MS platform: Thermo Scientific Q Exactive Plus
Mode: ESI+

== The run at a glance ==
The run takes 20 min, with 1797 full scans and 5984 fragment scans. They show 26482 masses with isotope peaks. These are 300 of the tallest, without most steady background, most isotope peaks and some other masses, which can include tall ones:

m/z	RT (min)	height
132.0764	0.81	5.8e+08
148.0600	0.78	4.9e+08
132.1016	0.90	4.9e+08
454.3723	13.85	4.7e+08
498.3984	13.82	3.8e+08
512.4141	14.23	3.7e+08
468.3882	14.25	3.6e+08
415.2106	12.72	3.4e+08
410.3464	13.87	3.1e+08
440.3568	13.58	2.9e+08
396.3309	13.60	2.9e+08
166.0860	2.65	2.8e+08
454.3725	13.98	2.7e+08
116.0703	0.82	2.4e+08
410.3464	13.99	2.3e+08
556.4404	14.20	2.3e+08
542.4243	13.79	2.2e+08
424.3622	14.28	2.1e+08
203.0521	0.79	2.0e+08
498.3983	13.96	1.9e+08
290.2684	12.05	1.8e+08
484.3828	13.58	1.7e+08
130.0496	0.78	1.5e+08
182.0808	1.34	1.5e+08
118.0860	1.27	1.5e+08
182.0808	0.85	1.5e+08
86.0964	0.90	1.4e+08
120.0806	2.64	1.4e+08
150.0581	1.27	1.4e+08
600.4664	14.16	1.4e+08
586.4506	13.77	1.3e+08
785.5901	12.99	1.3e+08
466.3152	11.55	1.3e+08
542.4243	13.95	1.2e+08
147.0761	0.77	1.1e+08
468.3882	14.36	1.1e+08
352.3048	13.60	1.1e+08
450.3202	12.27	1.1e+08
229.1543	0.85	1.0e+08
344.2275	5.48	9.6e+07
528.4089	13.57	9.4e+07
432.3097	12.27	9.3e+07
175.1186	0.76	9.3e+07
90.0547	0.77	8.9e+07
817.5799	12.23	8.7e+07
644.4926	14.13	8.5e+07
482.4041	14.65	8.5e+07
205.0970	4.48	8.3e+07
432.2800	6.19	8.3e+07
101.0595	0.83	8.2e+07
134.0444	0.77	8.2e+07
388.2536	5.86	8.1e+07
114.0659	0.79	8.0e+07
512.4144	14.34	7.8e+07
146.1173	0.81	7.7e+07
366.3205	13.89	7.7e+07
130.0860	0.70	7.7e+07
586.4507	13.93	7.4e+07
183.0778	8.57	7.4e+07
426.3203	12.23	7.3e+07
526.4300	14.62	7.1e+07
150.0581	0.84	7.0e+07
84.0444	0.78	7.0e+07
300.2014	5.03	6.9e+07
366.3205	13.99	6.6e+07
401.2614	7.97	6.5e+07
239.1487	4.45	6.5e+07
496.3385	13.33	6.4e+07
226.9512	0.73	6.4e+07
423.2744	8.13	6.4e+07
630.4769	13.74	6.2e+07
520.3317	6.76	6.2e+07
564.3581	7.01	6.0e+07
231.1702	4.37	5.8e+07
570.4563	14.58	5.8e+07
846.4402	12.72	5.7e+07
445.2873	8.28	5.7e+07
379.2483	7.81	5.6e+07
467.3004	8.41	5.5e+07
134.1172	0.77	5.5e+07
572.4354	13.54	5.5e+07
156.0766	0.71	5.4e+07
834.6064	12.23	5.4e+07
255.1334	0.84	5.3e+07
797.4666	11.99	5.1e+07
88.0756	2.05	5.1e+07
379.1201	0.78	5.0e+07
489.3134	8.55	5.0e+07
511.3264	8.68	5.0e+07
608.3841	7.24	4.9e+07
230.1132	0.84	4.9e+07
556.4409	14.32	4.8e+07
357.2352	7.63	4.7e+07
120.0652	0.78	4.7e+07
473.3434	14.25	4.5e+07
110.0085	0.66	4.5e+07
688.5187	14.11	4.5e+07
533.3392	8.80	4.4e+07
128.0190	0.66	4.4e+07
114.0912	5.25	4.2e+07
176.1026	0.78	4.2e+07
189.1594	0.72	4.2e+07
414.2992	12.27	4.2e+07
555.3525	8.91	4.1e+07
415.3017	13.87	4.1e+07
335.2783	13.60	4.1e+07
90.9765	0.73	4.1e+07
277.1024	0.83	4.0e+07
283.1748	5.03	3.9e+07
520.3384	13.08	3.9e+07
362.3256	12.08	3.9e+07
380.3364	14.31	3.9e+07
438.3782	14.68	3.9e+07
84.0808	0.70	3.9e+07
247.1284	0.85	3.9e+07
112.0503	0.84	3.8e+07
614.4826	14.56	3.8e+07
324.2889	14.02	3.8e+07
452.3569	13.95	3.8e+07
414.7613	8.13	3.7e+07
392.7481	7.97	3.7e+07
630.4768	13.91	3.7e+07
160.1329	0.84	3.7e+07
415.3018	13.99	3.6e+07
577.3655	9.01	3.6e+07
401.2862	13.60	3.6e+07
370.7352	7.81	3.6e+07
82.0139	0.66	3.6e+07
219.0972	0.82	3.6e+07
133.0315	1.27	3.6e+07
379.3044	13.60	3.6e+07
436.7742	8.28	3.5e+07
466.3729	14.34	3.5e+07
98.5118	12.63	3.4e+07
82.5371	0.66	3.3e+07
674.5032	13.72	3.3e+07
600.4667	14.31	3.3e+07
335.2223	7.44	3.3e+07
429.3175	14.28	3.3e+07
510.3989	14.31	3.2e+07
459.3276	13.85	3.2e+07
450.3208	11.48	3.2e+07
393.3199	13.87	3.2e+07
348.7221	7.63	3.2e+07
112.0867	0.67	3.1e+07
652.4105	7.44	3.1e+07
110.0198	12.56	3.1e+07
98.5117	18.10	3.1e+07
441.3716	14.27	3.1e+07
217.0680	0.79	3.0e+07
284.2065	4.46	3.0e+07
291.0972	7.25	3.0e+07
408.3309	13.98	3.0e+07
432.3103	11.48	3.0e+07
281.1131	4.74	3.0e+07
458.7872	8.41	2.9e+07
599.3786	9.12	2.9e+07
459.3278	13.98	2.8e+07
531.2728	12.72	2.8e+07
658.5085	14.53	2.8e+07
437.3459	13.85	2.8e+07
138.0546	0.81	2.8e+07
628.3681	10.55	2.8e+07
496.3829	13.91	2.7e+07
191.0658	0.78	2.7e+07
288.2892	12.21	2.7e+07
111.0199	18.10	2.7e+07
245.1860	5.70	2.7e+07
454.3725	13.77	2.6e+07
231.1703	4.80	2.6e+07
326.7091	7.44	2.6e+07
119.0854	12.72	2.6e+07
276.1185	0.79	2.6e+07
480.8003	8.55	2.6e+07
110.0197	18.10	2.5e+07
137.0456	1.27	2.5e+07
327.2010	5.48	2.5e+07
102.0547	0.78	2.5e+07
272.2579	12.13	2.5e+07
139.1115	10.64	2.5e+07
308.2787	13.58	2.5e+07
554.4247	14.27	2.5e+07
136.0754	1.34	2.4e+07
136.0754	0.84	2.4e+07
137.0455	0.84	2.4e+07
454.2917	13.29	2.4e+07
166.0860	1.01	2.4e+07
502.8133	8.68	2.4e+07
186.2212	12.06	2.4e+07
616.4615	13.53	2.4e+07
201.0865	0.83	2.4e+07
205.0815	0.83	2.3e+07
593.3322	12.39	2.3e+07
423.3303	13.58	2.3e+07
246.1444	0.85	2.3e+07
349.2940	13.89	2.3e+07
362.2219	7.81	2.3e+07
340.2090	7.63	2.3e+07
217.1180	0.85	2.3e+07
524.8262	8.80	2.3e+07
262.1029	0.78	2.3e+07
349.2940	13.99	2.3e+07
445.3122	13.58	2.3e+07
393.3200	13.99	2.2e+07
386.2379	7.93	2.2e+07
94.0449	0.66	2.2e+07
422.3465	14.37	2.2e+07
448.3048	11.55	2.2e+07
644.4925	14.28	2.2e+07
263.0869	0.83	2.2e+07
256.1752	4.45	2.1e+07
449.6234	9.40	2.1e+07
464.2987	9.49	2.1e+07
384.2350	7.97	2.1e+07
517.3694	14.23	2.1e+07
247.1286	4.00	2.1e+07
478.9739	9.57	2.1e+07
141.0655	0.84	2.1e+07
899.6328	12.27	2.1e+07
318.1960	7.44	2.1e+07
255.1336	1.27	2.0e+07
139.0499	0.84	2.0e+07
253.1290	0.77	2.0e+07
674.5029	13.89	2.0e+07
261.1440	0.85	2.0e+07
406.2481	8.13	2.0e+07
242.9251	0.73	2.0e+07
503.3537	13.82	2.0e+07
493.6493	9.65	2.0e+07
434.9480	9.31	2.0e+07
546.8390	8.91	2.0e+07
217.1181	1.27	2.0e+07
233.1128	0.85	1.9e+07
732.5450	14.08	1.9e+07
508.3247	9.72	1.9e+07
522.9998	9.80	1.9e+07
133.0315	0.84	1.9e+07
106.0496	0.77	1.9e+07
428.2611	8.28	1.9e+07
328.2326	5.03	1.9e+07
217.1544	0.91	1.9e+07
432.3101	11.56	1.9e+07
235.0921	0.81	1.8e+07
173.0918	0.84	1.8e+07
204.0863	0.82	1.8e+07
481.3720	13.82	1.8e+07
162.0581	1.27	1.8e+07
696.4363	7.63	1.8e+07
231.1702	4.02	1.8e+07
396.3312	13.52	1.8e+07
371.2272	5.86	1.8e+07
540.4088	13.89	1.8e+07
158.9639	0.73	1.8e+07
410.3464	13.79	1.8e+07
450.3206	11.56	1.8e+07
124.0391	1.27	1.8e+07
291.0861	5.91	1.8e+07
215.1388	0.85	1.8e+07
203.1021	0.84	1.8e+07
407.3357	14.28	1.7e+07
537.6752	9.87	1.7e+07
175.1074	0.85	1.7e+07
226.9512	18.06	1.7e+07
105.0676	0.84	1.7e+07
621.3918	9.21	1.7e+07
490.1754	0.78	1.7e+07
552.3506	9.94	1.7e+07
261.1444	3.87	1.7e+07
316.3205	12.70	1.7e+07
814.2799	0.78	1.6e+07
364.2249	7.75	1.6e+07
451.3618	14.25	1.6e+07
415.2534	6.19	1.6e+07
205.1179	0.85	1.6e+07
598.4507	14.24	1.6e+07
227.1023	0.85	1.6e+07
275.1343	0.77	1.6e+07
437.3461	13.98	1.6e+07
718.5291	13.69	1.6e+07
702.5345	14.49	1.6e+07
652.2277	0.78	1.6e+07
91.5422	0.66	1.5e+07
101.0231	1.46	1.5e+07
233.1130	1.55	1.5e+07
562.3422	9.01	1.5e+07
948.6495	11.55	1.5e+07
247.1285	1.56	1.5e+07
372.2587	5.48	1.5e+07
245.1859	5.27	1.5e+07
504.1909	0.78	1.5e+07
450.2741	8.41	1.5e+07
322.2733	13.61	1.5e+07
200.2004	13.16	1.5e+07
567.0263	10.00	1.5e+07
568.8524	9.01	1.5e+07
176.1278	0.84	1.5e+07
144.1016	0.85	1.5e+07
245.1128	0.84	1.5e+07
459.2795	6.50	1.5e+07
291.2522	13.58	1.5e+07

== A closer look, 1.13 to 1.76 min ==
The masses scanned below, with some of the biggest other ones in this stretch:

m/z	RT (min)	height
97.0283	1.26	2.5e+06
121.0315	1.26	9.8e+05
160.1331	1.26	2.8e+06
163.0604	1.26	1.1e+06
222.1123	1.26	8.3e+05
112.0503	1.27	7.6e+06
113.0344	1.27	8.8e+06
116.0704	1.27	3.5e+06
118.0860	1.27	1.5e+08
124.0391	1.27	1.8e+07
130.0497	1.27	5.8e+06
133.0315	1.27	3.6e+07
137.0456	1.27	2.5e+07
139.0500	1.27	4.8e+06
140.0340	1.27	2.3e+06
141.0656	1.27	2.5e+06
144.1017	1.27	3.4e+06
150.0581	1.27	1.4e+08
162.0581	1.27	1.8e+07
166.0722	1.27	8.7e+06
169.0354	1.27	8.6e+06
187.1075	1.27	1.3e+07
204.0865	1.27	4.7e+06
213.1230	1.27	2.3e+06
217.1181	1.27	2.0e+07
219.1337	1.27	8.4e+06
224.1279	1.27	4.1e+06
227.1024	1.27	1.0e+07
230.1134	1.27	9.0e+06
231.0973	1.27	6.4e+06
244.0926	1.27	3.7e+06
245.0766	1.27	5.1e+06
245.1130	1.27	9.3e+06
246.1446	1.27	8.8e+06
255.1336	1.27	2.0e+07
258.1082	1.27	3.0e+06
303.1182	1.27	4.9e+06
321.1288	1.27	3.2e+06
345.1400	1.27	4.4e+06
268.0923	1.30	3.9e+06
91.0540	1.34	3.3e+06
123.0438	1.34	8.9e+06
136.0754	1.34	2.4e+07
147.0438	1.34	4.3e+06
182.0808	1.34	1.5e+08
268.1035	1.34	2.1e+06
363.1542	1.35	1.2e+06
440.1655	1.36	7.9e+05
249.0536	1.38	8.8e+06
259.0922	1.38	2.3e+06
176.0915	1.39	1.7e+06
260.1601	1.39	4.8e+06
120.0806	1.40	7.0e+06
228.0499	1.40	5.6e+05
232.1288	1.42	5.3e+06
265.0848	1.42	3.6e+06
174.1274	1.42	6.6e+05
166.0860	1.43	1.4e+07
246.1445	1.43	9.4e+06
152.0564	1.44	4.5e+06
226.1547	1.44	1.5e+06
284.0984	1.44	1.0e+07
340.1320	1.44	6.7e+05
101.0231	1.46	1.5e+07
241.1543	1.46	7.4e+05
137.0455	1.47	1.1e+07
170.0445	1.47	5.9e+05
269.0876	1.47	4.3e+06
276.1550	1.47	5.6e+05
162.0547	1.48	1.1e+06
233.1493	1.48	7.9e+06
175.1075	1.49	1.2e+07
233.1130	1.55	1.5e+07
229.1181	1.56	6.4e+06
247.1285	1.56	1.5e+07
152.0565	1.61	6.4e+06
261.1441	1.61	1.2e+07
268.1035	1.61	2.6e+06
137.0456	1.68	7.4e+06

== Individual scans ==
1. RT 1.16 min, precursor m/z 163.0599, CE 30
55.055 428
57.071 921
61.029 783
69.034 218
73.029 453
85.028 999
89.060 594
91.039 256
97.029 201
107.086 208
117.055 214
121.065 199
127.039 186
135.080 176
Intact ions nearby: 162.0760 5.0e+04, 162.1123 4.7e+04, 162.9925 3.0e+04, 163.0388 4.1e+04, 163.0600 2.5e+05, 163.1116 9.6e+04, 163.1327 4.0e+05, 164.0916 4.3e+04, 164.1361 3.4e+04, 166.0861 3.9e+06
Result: The ion is C6H11O5+. Estimated probability 1.00.
Peak assignments: 55.055 C4H7+; 57.071 C4H9+; 61.029 C2H5O2+; 69.034 C4H5O+; 73.029 C3H5O2+; 85.028 C4H5O2+; 89.060 C4H9O2+; 91.039 C3H7O3+; 97.029 C5H5O2+; 117.055 C5H9O3+; 127.039 C6H7O3+

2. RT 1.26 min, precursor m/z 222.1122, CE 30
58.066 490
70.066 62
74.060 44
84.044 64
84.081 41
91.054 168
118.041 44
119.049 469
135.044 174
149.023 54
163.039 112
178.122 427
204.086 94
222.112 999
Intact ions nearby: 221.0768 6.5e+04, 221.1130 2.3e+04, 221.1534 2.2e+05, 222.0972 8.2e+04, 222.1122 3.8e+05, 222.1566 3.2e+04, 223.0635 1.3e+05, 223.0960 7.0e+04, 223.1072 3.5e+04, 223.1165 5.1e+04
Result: The ion is C12H16NO3+. Estimated probability 1.00.
Possible structures for C12H16NO3 [M]+ (probability): C[N+](C)(C)CC(=O)c1ccc(C(=O)O)cc1 (in silico), p=0.09; C[N+](C)(C)C(C(=O)O)C(=O)c1ccccc1 (in silico), p=0.07; none of these, p=0.84
Peak assignments: 58.066 C3H8N+; 70.066 C4H8N+; 74.060 C3H8NO+; 84.044 C4H6NO+; 84.081 C5H10N+; 91.054 C7H7+; 119.049 C8H7O+; 135.044 C8H7O2+; 149.023 C8H5O3+; 163.039 C9H7O3+; 178.122 C11H16NO+; 222.112 precursor

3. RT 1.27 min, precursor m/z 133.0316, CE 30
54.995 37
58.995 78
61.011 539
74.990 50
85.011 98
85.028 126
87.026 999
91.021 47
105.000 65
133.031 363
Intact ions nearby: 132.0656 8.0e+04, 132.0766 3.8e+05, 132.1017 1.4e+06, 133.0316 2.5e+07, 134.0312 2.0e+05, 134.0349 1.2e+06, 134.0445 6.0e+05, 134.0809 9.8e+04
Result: The ion is C5H9O2S+. Estimated probability 1.00. Class: Lactones.
Peak assignments: 58.995 C2H3S+; 61.011 C2H5S+; 74.990 C2H3OS+; 85.011 C4H5S+; 85.028 C4H5O2+; 87.026 C4H7S+; 91.021 C3H7OS+; 105.000 C3H5O2S+; 133.031 precursor

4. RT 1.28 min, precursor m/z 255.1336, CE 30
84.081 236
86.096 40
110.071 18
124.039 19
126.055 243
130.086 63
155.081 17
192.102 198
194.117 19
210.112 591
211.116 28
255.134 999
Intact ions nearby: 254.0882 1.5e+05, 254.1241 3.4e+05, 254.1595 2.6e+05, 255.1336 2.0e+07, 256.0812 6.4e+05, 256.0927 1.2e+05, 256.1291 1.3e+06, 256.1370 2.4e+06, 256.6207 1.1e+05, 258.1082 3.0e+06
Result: The ion is C12H19N2O4+. Estimated probability 0.99. Class: Carboxylic acids and derivatives.
Peak assignments: 84.081 C5H10N+; 86.096 C5H12N+; 126.055 C6H8NO2+; 130.086 C6H12NO2+; 192.102 C11H14NO2+; 210.112 C11H16NO3+; 255.134 precursor

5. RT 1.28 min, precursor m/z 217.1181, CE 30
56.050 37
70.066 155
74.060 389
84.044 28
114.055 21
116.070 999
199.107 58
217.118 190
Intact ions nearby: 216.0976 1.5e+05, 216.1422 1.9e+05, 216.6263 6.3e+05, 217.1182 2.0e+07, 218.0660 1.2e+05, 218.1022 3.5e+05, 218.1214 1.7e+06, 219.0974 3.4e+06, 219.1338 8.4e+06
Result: Neutral formula C9H16N2O4 ([M+H]+); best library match H-thr-pro-oh, SMILES CC(O)C(N)C(=O)N1CCCC1C(=O)O.
Peak assignments: 56.050 C3H6N+; 70.066 C4H8N+ pyrrolinium (proline/pyrrolidine immonium); 74.060 C3H8NO+; 84.044 C4H6NO+; 114.055 C5H8NO2+; 116.070 C5H10NO2+; 199.107 C9H15N2O3+; 217.118 precursor

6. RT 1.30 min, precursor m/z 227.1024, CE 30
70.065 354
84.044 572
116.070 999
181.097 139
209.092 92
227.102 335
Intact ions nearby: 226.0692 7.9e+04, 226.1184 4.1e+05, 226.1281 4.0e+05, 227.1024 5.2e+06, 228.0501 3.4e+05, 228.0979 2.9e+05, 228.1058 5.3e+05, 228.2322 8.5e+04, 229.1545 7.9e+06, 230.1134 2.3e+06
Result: Level 2: PyroGlu-Pro | C10H14N2O4 | [M+H]+ | O=C1CCC(C(=O)N2CCCC2C(=O)O)N1.
Peak assignments: 70.065 C4H8N+ pyrrolinium (proline/pyrrolidine immonium); 84.044 C4H6NO+; 116.070 C5H10NO2+; 181.097 C9H13N2O2+; 209.092 C10H13N2O3+; 227.102 precursor

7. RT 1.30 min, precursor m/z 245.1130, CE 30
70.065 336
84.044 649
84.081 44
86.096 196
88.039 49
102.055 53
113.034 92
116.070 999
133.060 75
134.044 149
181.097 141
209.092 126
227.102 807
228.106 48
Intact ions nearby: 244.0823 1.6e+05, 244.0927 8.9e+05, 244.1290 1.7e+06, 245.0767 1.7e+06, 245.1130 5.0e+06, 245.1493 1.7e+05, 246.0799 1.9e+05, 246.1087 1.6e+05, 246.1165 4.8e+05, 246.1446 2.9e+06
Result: The ion is C10H17N2O5+. Estimated probability 1.00. Class: Carboxylic acids and derivatives.
Peak assignments: 70.065 C4H8N+; 84.044 C4H6NO+; 84.081 C5H10N+; 86.096 C5H12N+; 88.039 C3H6NO2+; 102.055 C4H8NO2+; 113.034 C4H5N2O2+; 116.070 C5H10NO2+; 133.060 C4H9N2O3+; 134.044 C4H8NO4+; 181.097 C9H13N2O2+; 209.092 C10H13N2O3+; 227.102 C10H15N2O4+

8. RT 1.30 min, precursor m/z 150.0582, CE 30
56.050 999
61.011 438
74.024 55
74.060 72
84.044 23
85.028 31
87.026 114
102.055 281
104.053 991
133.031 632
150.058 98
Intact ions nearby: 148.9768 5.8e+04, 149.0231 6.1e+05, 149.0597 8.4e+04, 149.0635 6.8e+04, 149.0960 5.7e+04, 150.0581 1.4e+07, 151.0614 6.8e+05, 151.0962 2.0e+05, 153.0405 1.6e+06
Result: Level 2: Methionine | C5H11NO2S | [M+H]+ | C(CSC)C(N)C(=O)O. Belongs to Organic acids and derivatives / Carboxylic acids and derivatives.
Peak assignments: 56.050 C3H6N+; 61.011 C2H5S+; 74.024 C2H4NO2+; 74.060 C3H8NO+; 84.044 C4H6NO+; 85.028 C4H5O2+; 87.026 C4H7S+; 102.055 C4H8NO2+; 104.053 C4H10NS+; 133.031 C5H9O2S+; 150.058 precursor

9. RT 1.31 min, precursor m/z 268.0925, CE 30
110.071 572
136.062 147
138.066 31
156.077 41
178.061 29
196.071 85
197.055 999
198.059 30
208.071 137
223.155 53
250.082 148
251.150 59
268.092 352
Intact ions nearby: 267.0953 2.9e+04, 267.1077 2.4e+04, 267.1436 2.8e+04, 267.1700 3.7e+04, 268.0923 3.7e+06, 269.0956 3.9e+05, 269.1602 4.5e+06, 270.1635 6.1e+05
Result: Tentative composition C11H14N3O5+. Estimated probability 0.72.
Peak assignments: 110.071 C5H8N3+; 156.077 C6H10N3O2+; 196.071 C8H10N3O3+; 197.055 C8H9N2O4+; 208.071 C9H10N3O3+; 250.082 C11H12N3O4+; 268.092 precursor

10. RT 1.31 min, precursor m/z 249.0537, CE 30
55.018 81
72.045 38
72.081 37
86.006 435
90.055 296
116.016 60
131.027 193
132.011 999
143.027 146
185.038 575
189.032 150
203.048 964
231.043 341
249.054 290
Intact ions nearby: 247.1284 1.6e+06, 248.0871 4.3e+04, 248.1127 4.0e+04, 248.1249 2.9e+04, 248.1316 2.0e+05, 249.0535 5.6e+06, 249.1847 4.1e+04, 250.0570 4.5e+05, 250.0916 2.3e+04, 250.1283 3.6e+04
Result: Likely formula C8H12N2O5S ([M+H]+, ion C8H13N2O5S+). Estimated probability 0.99. Class: Carboxylic acids and derivatives.
Peak assignments: 55.018 C3H3O+; 86.006 C3H4NS+; 90.055 C3H8NO2+; 116.016 C4H6NOS+; 131.027 C4H7N2OS+; 132.011 C4H6NO2S+; 143.027 C5H7N2OS+; 185.038 C7H9N2O2S+; 189.032 C6H9N2O3S+; 203.048 C7H11N2O3S+; 231.043 C8H11N2O4S+; 249.054 precursor

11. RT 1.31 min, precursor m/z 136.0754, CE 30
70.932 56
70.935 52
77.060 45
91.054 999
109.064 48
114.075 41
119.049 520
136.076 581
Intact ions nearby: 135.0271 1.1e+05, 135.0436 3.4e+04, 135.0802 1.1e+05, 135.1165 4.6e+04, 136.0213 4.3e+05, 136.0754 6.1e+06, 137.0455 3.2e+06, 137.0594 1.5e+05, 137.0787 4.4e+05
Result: The ion is C8H10NO+. Estimated probability 1.00.
Peak assignments: 91.054 C7H7+; 109.064 C7H9O+; 119.049 C8H7O+; 136.076 precursor

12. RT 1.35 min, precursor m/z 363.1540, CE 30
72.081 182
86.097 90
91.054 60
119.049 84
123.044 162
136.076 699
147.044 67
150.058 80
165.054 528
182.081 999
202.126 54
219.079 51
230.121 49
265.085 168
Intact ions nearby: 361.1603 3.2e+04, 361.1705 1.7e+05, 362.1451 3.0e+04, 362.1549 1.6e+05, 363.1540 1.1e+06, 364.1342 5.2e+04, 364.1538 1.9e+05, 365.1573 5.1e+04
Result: The ion is C18H23N2O6+. Estimated probability 1.00. Class: Carboxylic acids and derivatives.
Peak assignments: 72.081 C4H10N+; 86.097 C5H12N+; 91.054 C7H7+; 119.049 C8H7O+; 123.044 C7H7O2+; 136.076 C8H10NO+; 147.044 C9H7O2+; 165.054 C9H9O3+; 182.081 C9H12NO3+; 265.085 C17H13O3+

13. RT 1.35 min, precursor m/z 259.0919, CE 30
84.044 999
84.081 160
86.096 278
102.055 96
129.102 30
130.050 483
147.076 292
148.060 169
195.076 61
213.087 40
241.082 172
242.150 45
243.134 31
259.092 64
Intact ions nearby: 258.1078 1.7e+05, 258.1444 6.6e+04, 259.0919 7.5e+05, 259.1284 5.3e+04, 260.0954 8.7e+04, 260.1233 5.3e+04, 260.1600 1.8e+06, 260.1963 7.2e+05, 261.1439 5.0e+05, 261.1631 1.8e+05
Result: The ion is C10H15N2O6+. Estimated probability 1.00. Class: Carboxylic acids and derivatives.
Possible structures (probability): PyroGlu-Glu, O=C(O)CCC(NC(=O)C1CCC(=O)N1)C(=O)O as [M+H]+, p=0.16; Glu-glu, NC(CCC(=O)O)C(=O)NC(CCC(=O)O)C(=O)O as [M+H-H2O]+, p=0.05; none of these, p=0.79
Peak assignments: 84.044 C4H6NO+; 84.081 C5H10N+; 86.096 C5H12N+; 102.055 C4H8NO2+; 130.050 C5H8NO3+; 147.076 C5H11N2O3+; 148.060 C5H10NO4+; 195.076 C9H11N2O3+; 241.082 C10H13N2O5+; 259.092 precursor

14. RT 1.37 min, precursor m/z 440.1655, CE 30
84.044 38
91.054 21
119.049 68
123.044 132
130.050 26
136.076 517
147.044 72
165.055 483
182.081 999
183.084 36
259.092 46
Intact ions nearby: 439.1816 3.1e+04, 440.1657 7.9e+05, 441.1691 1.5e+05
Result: Likely formula C19H25N3O9 ([M+H]+, ion C19H26N3O9+). Estimated probability 0.98. Class: Carboxylic acids and derivatives.
Possible structures for C19H25N3O9 [M+H]+ (probability): Glu-Glu-Tyr, NC(CCC(=O)O)C(=O)NC(CCC(=O)O)C(=O)NC(Cc1ccc(O)cc1)C(=O)O, p=0.43; none of these, p=0.57
Peak assignments: 119.049 C8H7O+; 123.044 C7H7O2+; 136.076 C8H10NO+; 147.044 C9H7O2+; 165.055 C9H9O3+; 182.081 C9H12NO3+; 259.092 C10H15N2O6+

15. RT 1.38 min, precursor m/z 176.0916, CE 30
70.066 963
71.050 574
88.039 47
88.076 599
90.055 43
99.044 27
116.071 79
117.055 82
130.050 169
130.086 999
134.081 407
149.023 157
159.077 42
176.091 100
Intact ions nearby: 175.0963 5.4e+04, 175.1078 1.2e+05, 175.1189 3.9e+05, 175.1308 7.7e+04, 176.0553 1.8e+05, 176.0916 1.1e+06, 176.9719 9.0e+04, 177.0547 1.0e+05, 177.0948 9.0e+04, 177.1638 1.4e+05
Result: Likely formula C7H13NO4 ([M+H]+, ion C7H14NO4+). Estimated probability 0.99.
Possible structures for C7H13NO4 [M+H]+ (probability): 5-acetamido-2-hydroxypentanoic acid, CC(=O)NCCCC(O)C(=O)O, p=0.11; 2-acetamido-5-hydroxypentanoic acid, CC(=O)NC(CCCO)C(=O)O (in silico), p=0.07; none of these, p=0.82
Peak assignments: 70.066 C4H8N+; 71.050 C4H7O+; 88.039 C3H6NO2+; 88.076 C4H10NO+; 90.055 C3H8NO2+; 116.071 C5H10NO2+; 117.055 C5H9O3+; 130.050 C5H8NO3+; 130.086 C6H12NO2+; 134.081 C5H12NO3+; 176.091 precursor

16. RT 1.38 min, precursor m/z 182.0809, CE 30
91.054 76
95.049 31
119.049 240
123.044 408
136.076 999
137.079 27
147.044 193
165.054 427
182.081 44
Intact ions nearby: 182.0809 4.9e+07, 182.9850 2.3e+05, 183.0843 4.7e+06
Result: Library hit: Tyrosine; C9H11NO3; [M+H]+; NC(Cc1ccc(O)cc1)C(=O)O. Isomers are not excluded.
Peak assignments: 91.054 C7H7+; 95.049 C6H7O+; 119.049 C8H7O+; 123.044 C7H7O2+; 136.076 C8H10NO+; 147.044 C9H7O2+; 165.054 C9H9O3+; 182.081 precursor

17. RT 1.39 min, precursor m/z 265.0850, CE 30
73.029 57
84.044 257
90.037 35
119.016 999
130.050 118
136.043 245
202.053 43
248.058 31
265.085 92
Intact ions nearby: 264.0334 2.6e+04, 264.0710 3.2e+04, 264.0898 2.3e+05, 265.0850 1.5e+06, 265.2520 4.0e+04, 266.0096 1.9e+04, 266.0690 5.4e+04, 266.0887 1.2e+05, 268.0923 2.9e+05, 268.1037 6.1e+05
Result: The ion is C9H17N2O5S+. Estimated probability 1.00. Class: Carboxylic acids and derivatives.
Peak assignments: 73.029 C3H5O2+; 84.044 C4H6NO+; 119.016 C4H7O2S+; 130.050 C5H8NO3+; 136.043 C4H10NO2S+; 202.053 C8H12NO3S+; 265.085 precursor

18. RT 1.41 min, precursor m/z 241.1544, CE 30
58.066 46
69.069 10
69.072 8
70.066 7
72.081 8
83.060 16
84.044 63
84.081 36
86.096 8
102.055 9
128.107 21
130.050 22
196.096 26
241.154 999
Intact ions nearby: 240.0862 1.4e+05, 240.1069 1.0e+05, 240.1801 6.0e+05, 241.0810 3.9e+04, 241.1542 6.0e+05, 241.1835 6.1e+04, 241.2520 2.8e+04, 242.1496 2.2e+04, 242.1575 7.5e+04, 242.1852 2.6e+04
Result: The ion is C12H21N2O3+. Estimated probability 0.98.
Peak assignments: 58.066 C3H8N+; 70.066 C4H8N+; 72.081 C4H10N+; 83.060 C4H7N2+; 84.044 C4H6NO+; 84.081 C5H10N+; 86.096 C5H12N+; 102.055 C4H8NO2+; 128.107 C7H14NO+; 130.050 C5H8NO3+; 196.096 C10H14NO3+; 241.154 precursor

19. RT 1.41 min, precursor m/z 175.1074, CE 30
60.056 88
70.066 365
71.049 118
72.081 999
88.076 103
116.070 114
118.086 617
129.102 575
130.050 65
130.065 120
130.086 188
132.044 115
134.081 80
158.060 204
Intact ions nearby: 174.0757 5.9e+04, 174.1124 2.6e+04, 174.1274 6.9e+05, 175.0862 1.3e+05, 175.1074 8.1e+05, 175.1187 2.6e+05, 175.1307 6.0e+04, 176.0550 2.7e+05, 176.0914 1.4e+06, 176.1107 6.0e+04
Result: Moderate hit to Gly-Val, CC(C)C(NC(=O)CN)C(=O)O; C7H14N2O3 as [M+H]+. The formula is firmer than the structure.
Peak assignments: 70.066 C4H8N+; 72.081 C4H10N+; 116.070 C5H10NO2+; 118.086 C5H12NO2+; 129.102 C6H13N2O+; 130.086 C6H12NO2+

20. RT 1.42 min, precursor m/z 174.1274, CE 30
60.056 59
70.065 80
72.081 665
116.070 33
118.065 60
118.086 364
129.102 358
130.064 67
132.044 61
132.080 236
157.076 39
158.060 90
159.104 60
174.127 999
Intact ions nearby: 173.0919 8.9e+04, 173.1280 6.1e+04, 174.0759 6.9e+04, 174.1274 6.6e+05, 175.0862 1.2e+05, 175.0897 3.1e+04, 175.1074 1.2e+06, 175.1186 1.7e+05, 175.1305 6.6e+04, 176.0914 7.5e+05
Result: The ion is C12H16N+. Estimated probability 0.98.
Possible structures for C12H15N [M+H]+ (probability): 2,2,4-Trimethyl-1,2-dihydroquinoline, CC1=CC(C)(C)Nc2ccccc21, p=0.31; none of these, p=0.69
Peak assignments: 70.065 C4H8N+; 72.081 C4H10N+; 118.065 C8H8N+; 130.064 C9H8N+; 132.080 C9H10N+; 174.127 precursor

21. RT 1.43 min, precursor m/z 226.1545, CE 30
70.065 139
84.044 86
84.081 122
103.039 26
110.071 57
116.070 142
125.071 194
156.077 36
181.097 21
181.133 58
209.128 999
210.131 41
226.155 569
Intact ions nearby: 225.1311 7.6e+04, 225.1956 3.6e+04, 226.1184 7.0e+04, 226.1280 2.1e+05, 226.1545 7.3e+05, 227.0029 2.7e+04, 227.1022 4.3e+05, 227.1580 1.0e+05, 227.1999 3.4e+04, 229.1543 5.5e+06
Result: The ion is C11H20N3O2+. Estimated probability 0.95.
Peak assignments: 70.065 C4H8N+; 84.044 C4H6NO+; 84.081 C5H10N+; 110.071 C5H8N3+; 116.070 C5H10NO2+; 125.071 C6H9N2O+; 181.133 C10H17N2O+; 209.128 C11H17N2O2+; 226.155 precursor

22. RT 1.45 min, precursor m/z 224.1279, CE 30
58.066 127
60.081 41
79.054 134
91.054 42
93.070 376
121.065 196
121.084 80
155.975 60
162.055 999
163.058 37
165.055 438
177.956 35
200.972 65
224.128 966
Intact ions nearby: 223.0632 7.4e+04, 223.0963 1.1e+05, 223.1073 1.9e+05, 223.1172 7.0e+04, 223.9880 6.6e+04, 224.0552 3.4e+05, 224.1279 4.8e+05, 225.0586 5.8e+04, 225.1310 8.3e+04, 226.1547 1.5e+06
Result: The ion is C12H18NO3+. Estimated probability 0.99.
Peak assignments: 58.066 C3H8N+; 60.081 C3H10N+; 79.054 C6H7+; 91.054 C7H7+; 93.070 C7H9+; 121.065 C8H9O+; 162.055 C9H8NO2+; 165.055 C9H9O3+; 224.128 precursor

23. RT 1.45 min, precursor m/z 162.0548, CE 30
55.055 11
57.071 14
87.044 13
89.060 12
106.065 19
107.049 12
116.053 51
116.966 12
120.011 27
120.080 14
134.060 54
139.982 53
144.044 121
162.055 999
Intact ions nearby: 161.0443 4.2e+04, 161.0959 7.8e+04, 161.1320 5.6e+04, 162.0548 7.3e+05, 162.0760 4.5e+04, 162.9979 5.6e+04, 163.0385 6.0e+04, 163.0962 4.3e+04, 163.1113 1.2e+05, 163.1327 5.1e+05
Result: Likely formula C9H7NO2 ([M+H]+, ion C9H8NO2+). Estimated probability 0.91.
Peak assignments: 106.065 C7H8N+; 107.049 C7H7O+; 134.060 C8H8NO+; 144.044 C9H6NO+; 162.055 precursor

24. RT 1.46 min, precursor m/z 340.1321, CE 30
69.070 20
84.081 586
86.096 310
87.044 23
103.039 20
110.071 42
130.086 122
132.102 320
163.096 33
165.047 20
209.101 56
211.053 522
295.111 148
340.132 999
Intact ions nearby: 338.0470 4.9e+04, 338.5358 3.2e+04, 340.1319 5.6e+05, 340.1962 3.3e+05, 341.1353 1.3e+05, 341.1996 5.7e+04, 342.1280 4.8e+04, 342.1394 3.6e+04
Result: Neutral losses: CH3NO to 295.111. Ranked ion formulas (unconfirmed): C15H22N3O4S+ 0.67. Top candidate: [M+H]+ of C15H21N3O4S. Under C15H22N3O4S+: assigned product ions: 295.111 C14H19N2O3S+, 211.053 C9H11N2O2S+, 163.096 C7H15O4+, 132.102 C6H14NO2+, 130.086 C6H12NO2+, 110.071 C5H8N3+, 86.096 C5H12N+, 84.081 C5H10N+. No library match.

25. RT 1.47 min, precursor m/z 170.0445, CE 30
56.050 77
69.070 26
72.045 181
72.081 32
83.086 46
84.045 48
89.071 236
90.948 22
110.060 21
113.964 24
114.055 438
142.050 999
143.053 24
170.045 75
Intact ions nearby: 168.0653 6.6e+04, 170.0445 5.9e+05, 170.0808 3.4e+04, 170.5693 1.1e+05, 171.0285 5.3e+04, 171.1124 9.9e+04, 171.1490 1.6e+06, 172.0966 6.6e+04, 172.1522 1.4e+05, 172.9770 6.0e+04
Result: The ion is C7H8NO4+. Estimated probability 1.00.
Peak assignments: 56.050 C3H6N+; 72.045 C3H6NO+; 84.045 C4H6NO+; 114.055 C5H8NO2+; 142.050 C6H8NO3+; 170.045 precursor

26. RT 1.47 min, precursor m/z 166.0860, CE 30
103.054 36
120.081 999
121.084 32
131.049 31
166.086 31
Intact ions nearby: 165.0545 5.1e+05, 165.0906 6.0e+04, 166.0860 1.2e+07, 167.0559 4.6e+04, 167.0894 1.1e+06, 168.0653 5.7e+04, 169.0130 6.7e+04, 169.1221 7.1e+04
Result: Neutral formula C9H11NO2 ([M+H]+); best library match Phenylalanine, SMILES O=C(O)C(N)Cc1ccccc1. Stereochemistry is not determined.
Peak assignments: 103.054 C8H7+; 120.081 C8H10N+; 131.049 C9H7O+; 166.086 precursor

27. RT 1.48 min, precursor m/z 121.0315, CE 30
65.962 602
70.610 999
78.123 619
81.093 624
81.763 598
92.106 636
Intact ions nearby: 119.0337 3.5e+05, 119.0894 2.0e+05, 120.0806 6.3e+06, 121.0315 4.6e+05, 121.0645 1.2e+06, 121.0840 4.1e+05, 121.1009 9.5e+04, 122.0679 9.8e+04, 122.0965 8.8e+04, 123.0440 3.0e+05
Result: Tentative composition C4H9O2S+. Much of the strong signal is not assigned to this ion. The spectrum may be mixed.

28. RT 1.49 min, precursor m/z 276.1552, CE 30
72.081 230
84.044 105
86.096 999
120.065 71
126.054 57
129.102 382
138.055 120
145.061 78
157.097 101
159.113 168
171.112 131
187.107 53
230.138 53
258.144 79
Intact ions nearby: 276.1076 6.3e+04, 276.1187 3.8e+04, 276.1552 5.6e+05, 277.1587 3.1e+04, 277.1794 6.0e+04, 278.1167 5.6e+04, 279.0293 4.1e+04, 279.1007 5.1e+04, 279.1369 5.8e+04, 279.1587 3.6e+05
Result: Likely formula C11H21N3O5 ([M+H]+, ion C11H22N3O5+). Estimated probability 0.94.
Peak assignments: 72.081 C4H10N+; 84.044 C4H6NO+; 86.096 C5H12N+; 120.065 C4H10NO3+; 126.054 C6H8NO2+; 129.102 C6H13N2O+; 138.055 C7H8NO2+; 145.061 C5H9N2O3+; 157.097 C7H13N2O2+; 159.113 C7H15N2O2+; 171.112 C8H15N2O2+; 187.107 C8H15N2O3+; 258.144 C11H20N3O4+

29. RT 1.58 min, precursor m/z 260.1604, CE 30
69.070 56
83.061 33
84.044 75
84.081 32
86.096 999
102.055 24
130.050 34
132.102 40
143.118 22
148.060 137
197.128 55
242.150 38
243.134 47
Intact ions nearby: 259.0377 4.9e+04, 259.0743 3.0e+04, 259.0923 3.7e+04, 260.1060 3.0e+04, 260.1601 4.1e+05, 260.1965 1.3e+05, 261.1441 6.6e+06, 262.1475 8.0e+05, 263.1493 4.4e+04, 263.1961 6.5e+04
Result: Level 3: related to the [M+H]+ ion of Leu-Glu, CC(C)CC(N)C(=O)NC(CCC(=O)O)C(=O)O, with +HN -O (-0.9840 Da). That gives C11H21N3O4 ([M+H]+). Reads as O replaced by NH (such as acid to amide). The scaffold is a hypothesis.
Peak assignments: 69.070 C5H9+; 83.061 C4H7N2+; 84.044 C4H6NO+; 84.081 C5H10N+; 86.096 C5H12N+; 102.055 C4H8NO2+; 130.050 C5H8NO3+; 143.118 C7H15N2O+; 148.060 C5H10NO4+; 242.150 C11H20N3O3+; 243.134 C11H19N2O4+

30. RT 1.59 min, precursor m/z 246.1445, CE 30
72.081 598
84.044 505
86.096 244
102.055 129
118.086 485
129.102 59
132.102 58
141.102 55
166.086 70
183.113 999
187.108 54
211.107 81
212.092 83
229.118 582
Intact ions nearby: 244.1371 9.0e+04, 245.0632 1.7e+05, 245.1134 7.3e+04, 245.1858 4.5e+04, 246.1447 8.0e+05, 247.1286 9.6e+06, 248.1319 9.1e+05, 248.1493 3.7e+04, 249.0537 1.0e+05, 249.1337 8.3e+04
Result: The ion is C10H20N3O4+. Estimated probability 1.00. Class: Carboxylic acids and derivatives.
Peak assignments: 72.081 C4H10N+; 84.044 C4H6NO+; 86.096 C5H12N+; 102.055 C4H8NO2+; 118.086 C5H12NO2+; 129.102 C6H13N2O+; 132.102 C6H14NO2+; 141.102 C7H13N2O+; 166.086 C9H12NO2+; 183.113 C9H15N2O2+; 187.108 C8H15N2O3+; 211.107 C10H15N2O3+; 229.118 C10H17N2O4+

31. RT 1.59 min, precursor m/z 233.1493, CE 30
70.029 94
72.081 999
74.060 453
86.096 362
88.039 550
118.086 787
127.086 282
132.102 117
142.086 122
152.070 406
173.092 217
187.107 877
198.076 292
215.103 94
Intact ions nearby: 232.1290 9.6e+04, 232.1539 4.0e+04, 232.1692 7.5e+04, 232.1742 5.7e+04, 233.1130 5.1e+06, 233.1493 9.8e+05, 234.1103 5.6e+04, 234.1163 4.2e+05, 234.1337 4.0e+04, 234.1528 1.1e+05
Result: Likely formula C10H20N2O4 ([M+H]+, ion C10H21N2O4+). Estimated probability 0.88. Class: Carboxylic acids and derivatives. The spectrum may be mixed.
Peak assignments: 70.029 C3H4NO+; 72.081 C4H10N+; 74.060 C3H8NO+; 86.096 C5H12N+; 88.039 C3H6NO2+; 118.086 C5H12NO2+; 127.086 C6H11N2O+; 132.102 C6H14NO2+; 142.086 C7H12NO2+; 152.070 C8H10NO2+; 173.092 C7H13N2O3+; 187.107 C8H15N2O3+

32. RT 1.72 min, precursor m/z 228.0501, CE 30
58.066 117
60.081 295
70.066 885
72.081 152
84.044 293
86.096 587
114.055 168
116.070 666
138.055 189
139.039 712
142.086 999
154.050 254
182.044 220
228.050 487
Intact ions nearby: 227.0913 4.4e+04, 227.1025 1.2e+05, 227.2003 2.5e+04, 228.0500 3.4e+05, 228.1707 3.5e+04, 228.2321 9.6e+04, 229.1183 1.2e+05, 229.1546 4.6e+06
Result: The ion is C9H10NO6+.

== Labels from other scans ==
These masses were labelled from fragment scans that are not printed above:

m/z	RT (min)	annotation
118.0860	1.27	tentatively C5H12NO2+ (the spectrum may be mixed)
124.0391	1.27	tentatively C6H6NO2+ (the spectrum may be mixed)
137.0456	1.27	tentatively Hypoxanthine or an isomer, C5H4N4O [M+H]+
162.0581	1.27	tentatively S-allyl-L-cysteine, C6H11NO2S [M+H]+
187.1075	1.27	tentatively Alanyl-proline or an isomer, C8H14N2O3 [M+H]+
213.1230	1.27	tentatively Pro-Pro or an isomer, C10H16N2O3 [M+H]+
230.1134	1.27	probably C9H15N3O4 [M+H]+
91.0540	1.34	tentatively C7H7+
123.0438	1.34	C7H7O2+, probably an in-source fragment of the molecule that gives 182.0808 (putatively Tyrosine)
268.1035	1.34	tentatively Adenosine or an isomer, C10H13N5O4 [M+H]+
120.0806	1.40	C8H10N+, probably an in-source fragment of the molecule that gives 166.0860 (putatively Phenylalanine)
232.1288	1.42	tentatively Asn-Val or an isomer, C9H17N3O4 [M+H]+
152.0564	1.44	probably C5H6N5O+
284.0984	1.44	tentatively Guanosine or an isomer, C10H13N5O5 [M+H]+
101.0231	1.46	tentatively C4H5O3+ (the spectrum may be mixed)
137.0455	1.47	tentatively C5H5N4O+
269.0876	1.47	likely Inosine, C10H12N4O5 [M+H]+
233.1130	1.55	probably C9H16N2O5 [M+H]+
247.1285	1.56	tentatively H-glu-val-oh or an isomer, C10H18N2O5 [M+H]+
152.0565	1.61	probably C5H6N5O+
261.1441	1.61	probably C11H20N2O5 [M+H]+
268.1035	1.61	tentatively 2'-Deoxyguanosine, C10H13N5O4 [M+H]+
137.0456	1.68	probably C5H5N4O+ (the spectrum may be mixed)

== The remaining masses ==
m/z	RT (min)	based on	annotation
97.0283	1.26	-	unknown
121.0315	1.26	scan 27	tentatively C4H9O2S+ (the spectrum may be mixed)
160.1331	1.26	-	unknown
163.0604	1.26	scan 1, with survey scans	probably an isotope peak of 162.0581, and not the ion that its scan alone suggests
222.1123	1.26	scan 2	C12H16NO3+
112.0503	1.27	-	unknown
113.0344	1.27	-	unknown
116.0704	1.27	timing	probably an in-source fragment of the molecule that gives 217.1181 (putatively H-thr-pro-oh)
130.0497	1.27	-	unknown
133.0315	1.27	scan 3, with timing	probably [M+H-NH3]+ of the molecule that gives 150.0581 (putatively Methionine)
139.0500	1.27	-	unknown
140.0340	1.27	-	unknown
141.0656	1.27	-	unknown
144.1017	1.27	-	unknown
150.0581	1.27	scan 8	putatively Methionine, C5H11NO2S [M+H]+
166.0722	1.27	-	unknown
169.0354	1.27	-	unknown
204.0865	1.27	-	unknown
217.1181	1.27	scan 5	putatively H-thr-pro-oh, C9H16N2O4 [M+H]+
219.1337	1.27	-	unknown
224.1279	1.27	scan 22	C12H18NO3+
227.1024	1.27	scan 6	putatively PyroGlu-Pro, C10H14N2O4 [M+H]+
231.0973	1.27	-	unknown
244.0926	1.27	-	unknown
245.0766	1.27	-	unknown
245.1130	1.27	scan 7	C10H17N2O5+
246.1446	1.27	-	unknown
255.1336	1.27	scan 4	C12H19N2O4+
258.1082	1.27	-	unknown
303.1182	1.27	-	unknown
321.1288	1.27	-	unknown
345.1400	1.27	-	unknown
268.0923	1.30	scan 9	tentatively C11H14N3O5+
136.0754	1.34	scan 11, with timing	C8H10NO+, probably an in-source fragment of the molecule that gives 182.0808 (putatively Tyrosine)
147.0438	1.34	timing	probably an in-source fragment of the molecule that gives 182.0808 (putatively Tyrosine)
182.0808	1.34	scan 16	putatively Tyrosine, C9H11NO3 [M+H]+
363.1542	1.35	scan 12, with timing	probably [2M+H]+ of the molecule that gives 182.0808 (putatively Tyrosine)
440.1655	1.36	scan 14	probably C19H25N3O9 [M+H]+
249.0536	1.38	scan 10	probably C8H12N2O5S [M+H]+
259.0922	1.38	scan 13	C10H15N2O6+
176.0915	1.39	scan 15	probably C7H13NO4 [M+H]+
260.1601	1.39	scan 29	probably C11H21N3O4 [M+H]+
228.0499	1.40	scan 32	probably C9H10NO6+
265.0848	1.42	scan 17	C9H17N2O5S+
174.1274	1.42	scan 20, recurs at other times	C12H16N+ (perhaps background, or a peak's tail)
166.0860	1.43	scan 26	putatively Phenylalanine, C9H11NO2 [M+H]+
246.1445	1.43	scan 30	C10H20N3O4+
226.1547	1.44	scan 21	C11H20N3O2+
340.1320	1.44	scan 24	unknown
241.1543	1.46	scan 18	C12H21N2O3+
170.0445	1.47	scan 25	C7H8NO4+
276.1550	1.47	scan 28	probably C11H21N3O5 [M+H]+
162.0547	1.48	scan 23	probably C9H7NO2 [M+H]+
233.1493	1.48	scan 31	probably C10H20N2O4 [M+H]+ (the spectrum may be mixed)
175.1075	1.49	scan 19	tentatively Gly-Val or an isomer, C7H14N2O3 [M+H]+
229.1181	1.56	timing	probably [M+H-H2O]+ of the molecule that gives 247.1285 (tentatively H-glu-val-oh or an isomer)

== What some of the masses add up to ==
- At 1.27 min, 2 masses probably come from one molecule, putatively Methionine (C5H11NO2S): 150.0581 [M+H]+ and 133.0315 [M+H-NH3]+.
- At 1.27 min, 2 masses probably come from one molecule, putatively H-thr-pro-oh (C9H16N2O4): 217.1181 [M+H]+ and 116.0704 fragment.
- At 1.34 min, 5 masses probably come from one molecule, putatively Tyrosine (C9H11NO3): 182.0808 [M+H]+, 363.1542 [2M+H]+, 123.0438 fragment, 136.0754 fragment and 147.0438 fragment.
- At 1.43 min, 2 masses probably come from one molecule, putatively Phenylalanine (C9H11NO2): 166.0860 [M+H]+ and 120.0806 fragment.
- At 1.56 min, 2 masses probably come from one molecule, tentatively H-glu-val-oh or an isomer (C10H18N2O5): 247.1285 [M+H]+ and 229.1181 [M+H-H2O]+.